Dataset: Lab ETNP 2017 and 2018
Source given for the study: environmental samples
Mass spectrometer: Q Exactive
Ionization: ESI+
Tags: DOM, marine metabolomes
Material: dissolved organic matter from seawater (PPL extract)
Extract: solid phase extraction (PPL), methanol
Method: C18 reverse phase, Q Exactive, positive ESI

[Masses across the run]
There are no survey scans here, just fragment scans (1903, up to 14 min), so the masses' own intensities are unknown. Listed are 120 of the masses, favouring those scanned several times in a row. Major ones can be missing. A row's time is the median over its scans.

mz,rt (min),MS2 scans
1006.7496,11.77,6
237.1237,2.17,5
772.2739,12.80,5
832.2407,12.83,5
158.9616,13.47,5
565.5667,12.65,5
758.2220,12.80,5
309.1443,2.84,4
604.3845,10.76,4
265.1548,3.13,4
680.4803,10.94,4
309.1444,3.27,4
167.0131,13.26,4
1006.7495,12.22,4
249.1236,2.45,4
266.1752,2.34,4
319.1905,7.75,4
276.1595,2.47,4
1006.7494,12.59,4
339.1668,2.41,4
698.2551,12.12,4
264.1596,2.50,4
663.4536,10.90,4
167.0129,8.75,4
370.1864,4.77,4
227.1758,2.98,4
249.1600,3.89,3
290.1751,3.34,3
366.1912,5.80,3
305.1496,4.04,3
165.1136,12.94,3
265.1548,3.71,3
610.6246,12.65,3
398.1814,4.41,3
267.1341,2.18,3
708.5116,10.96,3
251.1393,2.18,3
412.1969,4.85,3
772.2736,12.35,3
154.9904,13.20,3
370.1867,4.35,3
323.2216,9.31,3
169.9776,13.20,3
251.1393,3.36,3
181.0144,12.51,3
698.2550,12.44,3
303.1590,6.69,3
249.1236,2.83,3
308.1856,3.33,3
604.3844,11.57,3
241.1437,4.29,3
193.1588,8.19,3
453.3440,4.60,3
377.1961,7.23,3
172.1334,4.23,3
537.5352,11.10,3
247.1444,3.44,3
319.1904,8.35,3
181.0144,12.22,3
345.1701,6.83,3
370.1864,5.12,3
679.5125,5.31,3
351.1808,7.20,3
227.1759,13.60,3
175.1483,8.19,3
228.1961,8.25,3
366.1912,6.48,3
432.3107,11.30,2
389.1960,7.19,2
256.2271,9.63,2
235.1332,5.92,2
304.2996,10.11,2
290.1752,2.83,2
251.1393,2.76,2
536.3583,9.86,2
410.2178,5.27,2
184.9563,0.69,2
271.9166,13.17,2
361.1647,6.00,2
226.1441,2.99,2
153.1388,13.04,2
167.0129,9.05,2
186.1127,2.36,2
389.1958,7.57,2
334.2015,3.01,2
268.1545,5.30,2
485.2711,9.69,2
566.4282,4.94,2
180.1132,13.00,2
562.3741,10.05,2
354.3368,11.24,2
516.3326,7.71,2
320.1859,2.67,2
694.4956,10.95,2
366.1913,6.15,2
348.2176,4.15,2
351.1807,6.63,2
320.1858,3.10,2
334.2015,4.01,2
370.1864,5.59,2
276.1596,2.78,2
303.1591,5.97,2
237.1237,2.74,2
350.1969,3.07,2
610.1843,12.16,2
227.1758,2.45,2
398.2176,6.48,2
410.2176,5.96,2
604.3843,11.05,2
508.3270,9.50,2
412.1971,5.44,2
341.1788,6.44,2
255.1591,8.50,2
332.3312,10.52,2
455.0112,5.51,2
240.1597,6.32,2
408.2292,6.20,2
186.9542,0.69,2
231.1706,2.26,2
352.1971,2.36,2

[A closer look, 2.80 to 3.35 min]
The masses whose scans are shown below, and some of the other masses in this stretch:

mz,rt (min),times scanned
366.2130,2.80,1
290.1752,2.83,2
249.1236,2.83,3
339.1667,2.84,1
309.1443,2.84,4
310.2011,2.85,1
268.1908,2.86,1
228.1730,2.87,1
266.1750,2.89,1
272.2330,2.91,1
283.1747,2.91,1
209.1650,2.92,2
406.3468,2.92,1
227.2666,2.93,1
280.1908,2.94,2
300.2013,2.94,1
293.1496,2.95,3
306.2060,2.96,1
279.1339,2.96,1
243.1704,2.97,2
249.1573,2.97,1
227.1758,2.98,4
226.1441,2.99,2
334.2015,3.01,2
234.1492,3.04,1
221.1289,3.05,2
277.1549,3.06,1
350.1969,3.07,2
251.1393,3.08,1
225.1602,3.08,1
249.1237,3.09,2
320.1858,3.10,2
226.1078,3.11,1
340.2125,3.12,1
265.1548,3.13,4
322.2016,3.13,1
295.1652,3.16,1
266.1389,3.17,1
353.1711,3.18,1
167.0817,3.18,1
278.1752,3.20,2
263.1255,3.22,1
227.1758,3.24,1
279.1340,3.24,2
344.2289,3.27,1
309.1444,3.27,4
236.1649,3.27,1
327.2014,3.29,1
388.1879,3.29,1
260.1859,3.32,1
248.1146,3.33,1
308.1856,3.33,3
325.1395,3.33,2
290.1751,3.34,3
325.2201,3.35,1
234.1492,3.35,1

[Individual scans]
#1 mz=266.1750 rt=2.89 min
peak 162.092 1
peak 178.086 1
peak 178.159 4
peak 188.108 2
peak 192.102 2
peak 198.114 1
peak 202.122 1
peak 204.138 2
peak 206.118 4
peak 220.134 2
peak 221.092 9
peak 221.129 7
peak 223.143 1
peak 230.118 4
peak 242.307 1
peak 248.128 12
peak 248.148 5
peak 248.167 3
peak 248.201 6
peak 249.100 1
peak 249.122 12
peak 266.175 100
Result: Neutral losses: C2H6O to 220.134. Fragments: 206.118 C12H16NO2+, 178.159 C12H20N+. Likely formula C15H23NO3 ([M+H]+, ion C15H24NO3+).

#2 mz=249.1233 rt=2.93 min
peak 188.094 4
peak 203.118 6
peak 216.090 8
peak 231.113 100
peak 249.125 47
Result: Neutral losses: H2O to 231.113. Fragments: 231.113 C13H15N2O2+, 203.118 C12H15N2O+. Likely formula C13H16N2O3 ([M+H]+, ion C13H17N2O3+). Estimated probability 0.74.
Possible structures for C13H16N2O3 [M+H]+ (probability):
CC1=C(N2CC2)C(=O)C(CCO)=C(N2CC2)C1=O: 0.07
Cc1c(CO)c2c(n1C)C(=O)C=C(N(C)C)C2=O: 0.07
other: 0.86

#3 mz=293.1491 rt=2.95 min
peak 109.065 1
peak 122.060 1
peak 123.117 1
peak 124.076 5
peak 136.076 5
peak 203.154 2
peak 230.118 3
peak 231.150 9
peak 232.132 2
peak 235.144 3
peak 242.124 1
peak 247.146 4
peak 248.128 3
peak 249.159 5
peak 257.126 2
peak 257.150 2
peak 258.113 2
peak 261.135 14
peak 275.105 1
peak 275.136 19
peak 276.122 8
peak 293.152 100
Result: Neutral losses: NH3 to 276.122, H2O + NH3 to 258.113, CO2 to 249.159, CH3NO to 248.128. Fragments with one fitting formula: 136.076 C8H10NO+, 124.076 C7H10NO+, 123.117 C9H15+, 122.060 C7H8NO+, 109.065 C7H9O+. Commonly read as 136.076 (tyrosine immonium), though other structures fit.

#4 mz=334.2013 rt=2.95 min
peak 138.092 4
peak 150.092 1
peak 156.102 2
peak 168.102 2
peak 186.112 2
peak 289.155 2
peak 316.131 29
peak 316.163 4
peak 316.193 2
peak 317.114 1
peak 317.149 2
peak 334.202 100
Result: Fragments with one fitting formula: 156.102 C8H14NO2+, 138.092 C8H12NO+.

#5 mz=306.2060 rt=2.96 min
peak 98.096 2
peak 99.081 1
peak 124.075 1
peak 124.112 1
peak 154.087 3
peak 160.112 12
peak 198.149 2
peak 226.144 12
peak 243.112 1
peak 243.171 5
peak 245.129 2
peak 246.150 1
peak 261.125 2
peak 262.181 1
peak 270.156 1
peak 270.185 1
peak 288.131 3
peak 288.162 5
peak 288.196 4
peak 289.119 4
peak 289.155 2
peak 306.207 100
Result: Neutral losses: H2O to 288.196. Fragments with one fitting formula: 160.112 C11H14N+, 154.087 C8H12NO2+, 124.112 C8H14N+, 99.081 C6H11O+, 98.096 C6H12N+.

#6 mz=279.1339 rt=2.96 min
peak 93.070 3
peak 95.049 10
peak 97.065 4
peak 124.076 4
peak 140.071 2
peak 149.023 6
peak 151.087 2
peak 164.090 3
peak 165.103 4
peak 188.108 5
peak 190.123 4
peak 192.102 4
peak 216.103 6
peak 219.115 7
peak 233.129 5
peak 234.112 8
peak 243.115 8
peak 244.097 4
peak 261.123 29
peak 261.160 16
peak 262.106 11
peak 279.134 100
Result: Neutral losses: NH3 to 262.106, H2O to 261.123, CH3NO to 234.112, CH2O2 to 233.129. Fragments: 262.106 C14H16NO4+, 261.123 C14H17N2O3+, 234.112 C13H16NO3+, 216.103 C13H14NO2+, 149.023 C8H5O3+, 95.049 C6H7O+. Tentative composition C14H19N2O4+. Estimated probability 0.90.

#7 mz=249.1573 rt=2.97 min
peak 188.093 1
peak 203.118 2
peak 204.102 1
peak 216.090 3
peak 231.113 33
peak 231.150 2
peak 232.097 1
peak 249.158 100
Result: Tentative composition C12H22N2NaO2+. This ion alone may not settle the call.

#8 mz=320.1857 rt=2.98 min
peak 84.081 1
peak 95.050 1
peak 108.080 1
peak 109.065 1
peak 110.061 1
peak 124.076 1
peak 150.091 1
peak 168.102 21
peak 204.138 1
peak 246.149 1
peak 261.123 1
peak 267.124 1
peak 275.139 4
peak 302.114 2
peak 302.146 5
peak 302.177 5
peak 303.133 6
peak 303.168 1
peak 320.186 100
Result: Tentative composition C18H26NO4+. This ion alone may not settle the call. Estimated probability 0.76.

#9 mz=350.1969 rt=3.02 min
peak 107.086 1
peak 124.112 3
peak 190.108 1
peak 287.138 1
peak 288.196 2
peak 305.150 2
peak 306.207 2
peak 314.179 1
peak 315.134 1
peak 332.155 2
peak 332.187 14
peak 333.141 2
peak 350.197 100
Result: Neutral losses: H2O to 332.187, CO2 to 306.207. Formula candidates: C19H28NO5+ 0.94. The first would be C19H27NO5 as [M+H]+. Under C19H28NO5+: peaks explained: 332.187 C19H26NO4+, 288.196 C18H26NO2+, 124.112 C8H14N+.

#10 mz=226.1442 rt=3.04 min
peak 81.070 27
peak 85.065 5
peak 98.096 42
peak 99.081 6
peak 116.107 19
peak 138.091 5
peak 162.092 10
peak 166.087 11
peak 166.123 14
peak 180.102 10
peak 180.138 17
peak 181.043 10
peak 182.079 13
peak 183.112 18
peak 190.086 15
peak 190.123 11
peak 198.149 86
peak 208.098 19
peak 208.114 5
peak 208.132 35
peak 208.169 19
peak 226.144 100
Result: Neutral losses: CO to 198.149, 2 H2O to 190.123, CH2O2 to 180.138, C2H4O2 to 166.123. Ion formula C12H20NO3+; adduct and structure open. This scan alone may not settle the call. Estimated probability 0.92.

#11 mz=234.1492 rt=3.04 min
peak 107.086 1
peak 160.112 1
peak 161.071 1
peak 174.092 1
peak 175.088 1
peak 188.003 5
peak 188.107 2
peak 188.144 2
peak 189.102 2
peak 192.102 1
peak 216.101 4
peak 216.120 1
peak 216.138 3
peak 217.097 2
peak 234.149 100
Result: Neutral losses: H2O to 216.138, C3H6 to 192.102, CH2O2 to 188.144, C2H6O to 188.107. Fragment formulas: 216.138 C14H18NO+, 188.144 C13H18N+, 188.107 C12H14NO+. Tentative composition C14H20NO2+.

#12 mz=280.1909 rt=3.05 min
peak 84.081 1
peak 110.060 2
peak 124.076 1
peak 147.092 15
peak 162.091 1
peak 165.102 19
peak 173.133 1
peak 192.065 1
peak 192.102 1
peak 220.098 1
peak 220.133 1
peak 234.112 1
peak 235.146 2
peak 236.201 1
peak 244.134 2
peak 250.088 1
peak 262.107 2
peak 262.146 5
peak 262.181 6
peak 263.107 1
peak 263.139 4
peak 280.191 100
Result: Neutral losses: H2O to 262.181. Fragments with one fitting formula: 110.060 C6H8NO+.

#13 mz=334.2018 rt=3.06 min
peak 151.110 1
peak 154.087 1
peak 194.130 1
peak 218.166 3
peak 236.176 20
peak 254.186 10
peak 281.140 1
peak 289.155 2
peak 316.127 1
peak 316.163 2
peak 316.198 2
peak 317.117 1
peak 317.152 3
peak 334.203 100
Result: Ion formula C19H28NO4+; adduct and structure open. This scan alone may not settle the call.

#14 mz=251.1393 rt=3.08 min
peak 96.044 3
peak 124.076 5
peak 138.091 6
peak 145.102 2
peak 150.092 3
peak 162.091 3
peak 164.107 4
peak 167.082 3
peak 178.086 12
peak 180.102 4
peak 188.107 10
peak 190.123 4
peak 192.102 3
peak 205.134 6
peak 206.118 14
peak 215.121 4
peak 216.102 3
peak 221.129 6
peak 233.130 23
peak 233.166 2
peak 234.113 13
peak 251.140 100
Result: Neutral losses: NH3 to 234.113, H2O to 233.130, CH2O to 221.129, CH3NO to 206.118. Fragments: 234.113 C13H16NO3+, 206.118 C12H16NO2+, 188.107 C12H14NO+, 178.086 C10H12NO2+. Ion formula C13H19N2O3+; adduct and structure open. Estimated probability 1.00.

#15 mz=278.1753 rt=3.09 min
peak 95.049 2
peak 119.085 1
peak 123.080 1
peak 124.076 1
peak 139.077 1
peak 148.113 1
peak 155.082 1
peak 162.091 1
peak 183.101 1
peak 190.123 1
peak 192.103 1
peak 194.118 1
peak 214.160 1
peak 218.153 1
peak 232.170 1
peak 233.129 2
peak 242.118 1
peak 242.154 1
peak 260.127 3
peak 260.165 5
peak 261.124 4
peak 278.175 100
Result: Neutral losses: H2O to 260.165, 2 H2O to 242.154, C2H4O2 to 218.153, CH2O2 + H2O to 214.160. Assigned ions: 260.165 C16H22NO2+, 95.049 C6H7O+. Likely formula C16H23NO3 ([M+H]+, ion C16H24NO3+). Estimated probability 0.87.

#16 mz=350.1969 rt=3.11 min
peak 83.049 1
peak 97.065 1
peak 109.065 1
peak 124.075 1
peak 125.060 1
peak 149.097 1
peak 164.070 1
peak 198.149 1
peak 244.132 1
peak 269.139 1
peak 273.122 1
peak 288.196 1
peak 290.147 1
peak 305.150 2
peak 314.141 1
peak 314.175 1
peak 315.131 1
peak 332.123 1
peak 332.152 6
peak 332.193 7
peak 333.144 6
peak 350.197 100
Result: Neutral losses: 2 H2O to 314.175. Fragments with one fitting formula: 149.097 C10H13O+, 125.060 C7H9O2+, 109.065 C7H9O+, 97.065 C6H9O+, 83.049 C5H7O+.

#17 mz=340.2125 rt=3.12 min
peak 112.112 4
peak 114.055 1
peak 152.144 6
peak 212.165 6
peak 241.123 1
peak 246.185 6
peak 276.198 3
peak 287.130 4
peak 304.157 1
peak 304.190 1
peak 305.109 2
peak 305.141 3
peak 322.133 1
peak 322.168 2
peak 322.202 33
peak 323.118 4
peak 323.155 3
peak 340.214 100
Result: Neutral losses: H2O to 322.202. Fragments with one fitting formula: 152.144 C10H18N+, 112.112 C7H14N+. Formula candidates: C18H30NO5+ 0.91. The first would be C18H29NO5 as [M+H]+.

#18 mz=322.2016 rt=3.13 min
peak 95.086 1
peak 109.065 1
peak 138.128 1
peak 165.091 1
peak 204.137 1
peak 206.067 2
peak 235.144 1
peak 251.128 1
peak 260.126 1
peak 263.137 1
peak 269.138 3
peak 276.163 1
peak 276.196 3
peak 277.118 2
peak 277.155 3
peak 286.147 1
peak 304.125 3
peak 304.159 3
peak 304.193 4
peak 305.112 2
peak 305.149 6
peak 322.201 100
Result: Neutral losses: CH2O2 to 276.196. Assigned ions: 276.196 C17H26NO2+, 251.128 C14H19O4+, 165.091 C10H13O2+. Tentative composition C18H28NO4+.

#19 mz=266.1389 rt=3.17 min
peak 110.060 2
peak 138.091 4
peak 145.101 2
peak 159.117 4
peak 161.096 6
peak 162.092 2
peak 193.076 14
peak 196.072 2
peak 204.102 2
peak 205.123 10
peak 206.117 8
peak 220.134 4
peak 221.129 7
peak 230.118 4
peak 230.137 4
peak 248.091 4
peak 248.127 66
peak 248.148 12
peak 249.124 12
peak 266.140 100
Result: Neutral losses: C2H4O2 to 206.117. Assigned ions: 220.134 C13H18NO2+, 206.117 C12H16NO2+, 205.123 C13H17O2+, 161.096 C11H13O+. Ion formula C14H20NO4+; adduct and structure open.

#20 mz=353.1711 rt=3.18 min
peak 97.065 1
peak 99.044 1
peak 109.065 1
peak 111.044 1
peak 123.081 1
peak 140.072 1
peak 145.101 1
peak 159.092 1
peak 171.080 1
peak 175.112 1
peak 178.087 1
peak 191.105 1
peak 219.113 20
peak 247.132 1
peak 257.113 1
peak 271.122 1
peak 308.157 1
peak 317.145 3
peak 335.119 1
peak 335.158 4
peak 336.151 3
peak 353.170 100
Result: Fragment formulas: 219.113 C12H15N2O2+, 178.087 C10H12NO2+, 111.044 C6H7O2+, 99.044 C5H7O2+. Likely formula C17H24N2O6 ([M+H]+, ion C17H25N2O6+). Estimated probability 0.79.

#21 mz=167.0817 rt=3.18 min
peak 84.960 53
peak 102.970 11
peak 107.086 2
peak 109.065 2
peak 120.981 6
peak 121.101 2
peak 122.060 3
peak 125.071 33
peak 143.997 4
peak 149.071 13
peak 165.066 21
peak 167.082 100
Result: Neutral losses: H2O to 149.071, C2H2O to 125.071. Tentative composition C8H11N2O2+. This spectrum alone may not be enough to confirm it.

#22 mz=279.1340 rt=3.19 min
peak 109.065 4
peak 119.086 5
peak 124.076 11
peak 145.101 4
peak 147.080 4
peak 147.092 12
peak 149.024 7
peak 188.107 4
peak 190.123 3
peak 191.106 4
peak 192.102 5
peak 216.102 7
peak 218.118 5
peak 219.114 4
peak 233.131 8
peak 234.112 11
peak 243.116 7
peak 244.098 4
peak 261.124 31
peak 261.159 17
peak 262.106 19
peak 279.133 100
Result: Neutral losses: NH3 to 262.106, H2O to 261.124, CH3NO to 234.112, C5H8O4 to 147.092. Peaks explained: 262.106 C14H16NO4+, 261.124 C14H17N2O3+, 147.092 C9H11N2+. Tentative composition C14H19N2O4+. Estimated probability 0.90.

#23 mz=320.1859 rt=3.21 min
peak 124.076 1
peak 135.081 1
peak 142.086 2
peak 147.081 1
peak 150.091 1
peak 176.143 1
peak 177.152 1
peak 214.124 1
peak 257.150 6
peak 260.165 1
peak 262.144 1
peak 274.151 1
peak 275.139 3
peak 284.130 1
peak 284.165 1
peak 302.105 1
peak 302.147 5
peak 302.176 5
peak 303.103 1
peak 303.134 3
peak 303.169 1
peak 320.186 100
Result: Neutral losses: H2O to 302.176, 2 H2O to 284.165, C2H4O2 to 260.165. Fragment formulas: 302.176 C18H24NO3+, 142.086 C7H12NO2+. Tentative composition C18H26NO4+.

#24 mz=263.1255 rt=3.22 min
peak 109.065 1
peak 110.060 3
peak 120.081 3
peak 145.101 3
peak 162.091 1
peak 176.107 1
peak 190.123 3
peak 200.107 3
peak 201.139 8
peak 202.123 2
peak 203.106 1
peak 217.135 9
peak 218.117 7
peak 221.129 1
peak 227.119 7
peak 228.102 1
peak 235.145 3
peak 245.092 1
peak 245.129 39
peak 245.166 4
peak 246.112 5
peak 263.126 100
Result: Tentative composition C13H20NaO4+. This ion alone may not settle the call.

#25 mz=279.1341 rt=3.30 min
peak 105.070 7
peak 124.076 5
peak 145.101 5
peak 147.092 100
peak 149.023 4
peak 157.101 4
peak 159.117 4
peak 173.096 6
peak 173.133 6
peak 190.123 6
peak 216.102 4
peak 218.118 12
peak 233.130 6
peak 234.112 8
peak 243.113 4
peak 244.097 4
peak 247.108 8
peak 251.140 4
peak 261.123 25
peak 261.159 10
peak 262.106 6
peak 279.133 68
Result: Neutral losses: H2O to 261.123, C5H8O4 to 147.092. Fragments: 261.123 C14H17N2O3+, 218.118 C13H16NO2+, 147.092 C9H11N2+. Tentatively alpha-ribazole, Cc1cc2ncn(C3OC(CO)C(O)C3O)c2cc1C or a related isomer (C14H18N2O4, [M+H]+). Estimated probability 0.52.
Possible structures for C14H18N2O4 [M+H]+ (probability):
alpha-ribazole, Cc1cc2ncn(C3OC(CO)C(O)C3O)c2cc1C: 0.45
other: 0.55

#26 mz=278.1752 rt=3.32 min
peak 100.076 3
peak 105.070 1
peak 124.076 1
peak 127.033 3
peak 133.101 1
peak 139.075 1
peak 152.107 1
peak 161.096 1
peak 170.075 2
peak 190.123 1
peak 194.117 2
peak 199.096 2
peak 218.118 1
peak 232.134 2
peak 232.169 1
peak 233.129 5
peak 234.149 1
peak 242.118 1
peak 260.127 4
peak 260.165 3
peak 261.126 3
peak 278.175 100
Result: Neutral losses: H2O to 260.165, CH2O2 to 232.169, C2H6O to 232.134. Assigned product ions: 260.165 C16H22NO2+, 232.134 C14H18NO2+, 194.117 C11H16NO2+, 100.076 C5H10NO+. Ion formula C16H24NO3+; adduct and structure open.

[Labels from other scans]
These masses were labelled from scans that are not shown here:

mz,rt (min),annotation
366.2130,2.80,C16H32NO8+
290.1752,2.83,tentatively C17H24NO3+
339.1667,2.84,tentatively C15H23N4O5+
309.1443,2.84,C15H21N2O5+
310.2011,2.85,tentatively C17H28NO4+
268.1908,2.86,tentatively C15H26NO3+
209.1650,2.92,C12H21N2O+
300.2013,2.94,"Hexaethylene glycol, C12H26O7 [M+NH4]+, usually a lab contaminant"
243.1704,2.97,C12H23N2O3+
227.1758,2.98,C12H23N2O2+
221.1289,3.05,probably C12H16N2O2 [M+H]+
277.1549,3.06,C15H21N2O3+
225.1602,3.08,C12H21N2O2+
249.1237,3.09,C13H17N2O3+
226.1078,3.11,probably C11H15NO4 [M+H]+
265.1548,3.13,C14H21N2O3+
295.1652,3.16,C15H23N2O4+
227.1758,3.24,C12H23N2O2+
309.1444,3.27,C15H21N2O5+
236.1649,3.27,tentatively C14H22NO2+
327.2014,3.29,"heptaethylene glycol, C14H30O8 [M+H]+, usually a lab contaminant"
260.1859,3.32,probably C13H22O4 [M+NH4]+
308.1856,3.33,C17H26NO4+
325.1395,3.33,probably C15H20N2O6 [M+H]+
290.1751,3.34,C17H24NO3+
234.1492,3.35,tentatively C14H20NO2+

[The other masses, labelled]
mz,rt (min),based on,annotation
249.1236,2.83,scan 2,probably C13H16N2O3 [M+H]+
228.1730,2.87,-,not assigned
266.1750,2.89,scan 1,probably C15H23NO3 [M+H]+
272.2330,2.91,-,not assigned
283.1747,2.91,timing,"probably [M+H]+ of the molecule that gives 300.2013 (Hexaethylene glycol), usually a lab contaminant"
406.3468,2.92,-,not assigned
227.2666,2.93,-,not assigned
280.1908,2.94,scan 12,not assigned
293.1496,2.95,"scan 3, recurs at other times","not assigned (perhaps background, or a peak's tail)"
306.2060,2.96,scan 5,not assigned
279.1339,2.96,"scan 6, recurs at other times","tentatively C14H19N2O4+ (perhaps background, or a peak's tail)"
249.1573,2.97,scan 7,tentatively C12H22N2NaO2+
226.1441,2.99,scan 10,probably C12H20NO3+
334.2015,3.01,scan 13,probably C19H28NO4+
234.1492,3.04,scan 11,tentatively C14H20NO2+
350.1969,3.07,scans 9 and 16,not assigned
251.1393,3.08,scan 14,C13H19N2O3+
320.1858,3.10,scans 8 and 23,tentatively C18H26NO4+
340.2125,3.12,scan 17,not assigned
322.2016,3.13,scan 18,tentatively C18H28NO4+
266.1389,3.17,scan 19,probably C14H20NO4+
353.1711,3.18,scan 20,probably C17H24N2O6 [M+H]+
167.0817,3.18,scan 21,tentatively C8H11N2O2+
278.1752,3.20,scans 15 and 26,probably C16H23NO3 [M+H]+
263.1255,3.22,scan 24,tentatively C13H20NaO4+
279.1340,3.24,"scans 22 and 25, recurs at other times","tentatively alpha-ribazole or an isomer, C14H18N2O4 [M+H]+ (perhaps background, or a peak's tail)"
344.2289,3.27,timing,"probably [M+NH4]+ of the molecule that gives 327.2014 (heptaethylene glycol), usually a lab contaminant"
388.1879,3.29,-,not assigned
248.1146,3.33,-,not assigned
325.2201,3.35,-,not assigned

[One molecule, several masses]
- At 2.94 min, 2 masses probably come from one molecule, Hexaethylene glycol (C12H26O7), usually a lab contaminant: 300.2013 [M+NH4]+ and 283.1747 [M+H]+.
- At 3.29 min, 2 masses probably come from one molecule, heptaethylene glycol (C14H30O8), usually a lab contaminant: 327.2014 [M+H]+ and 344.2289 [M+NH4]+.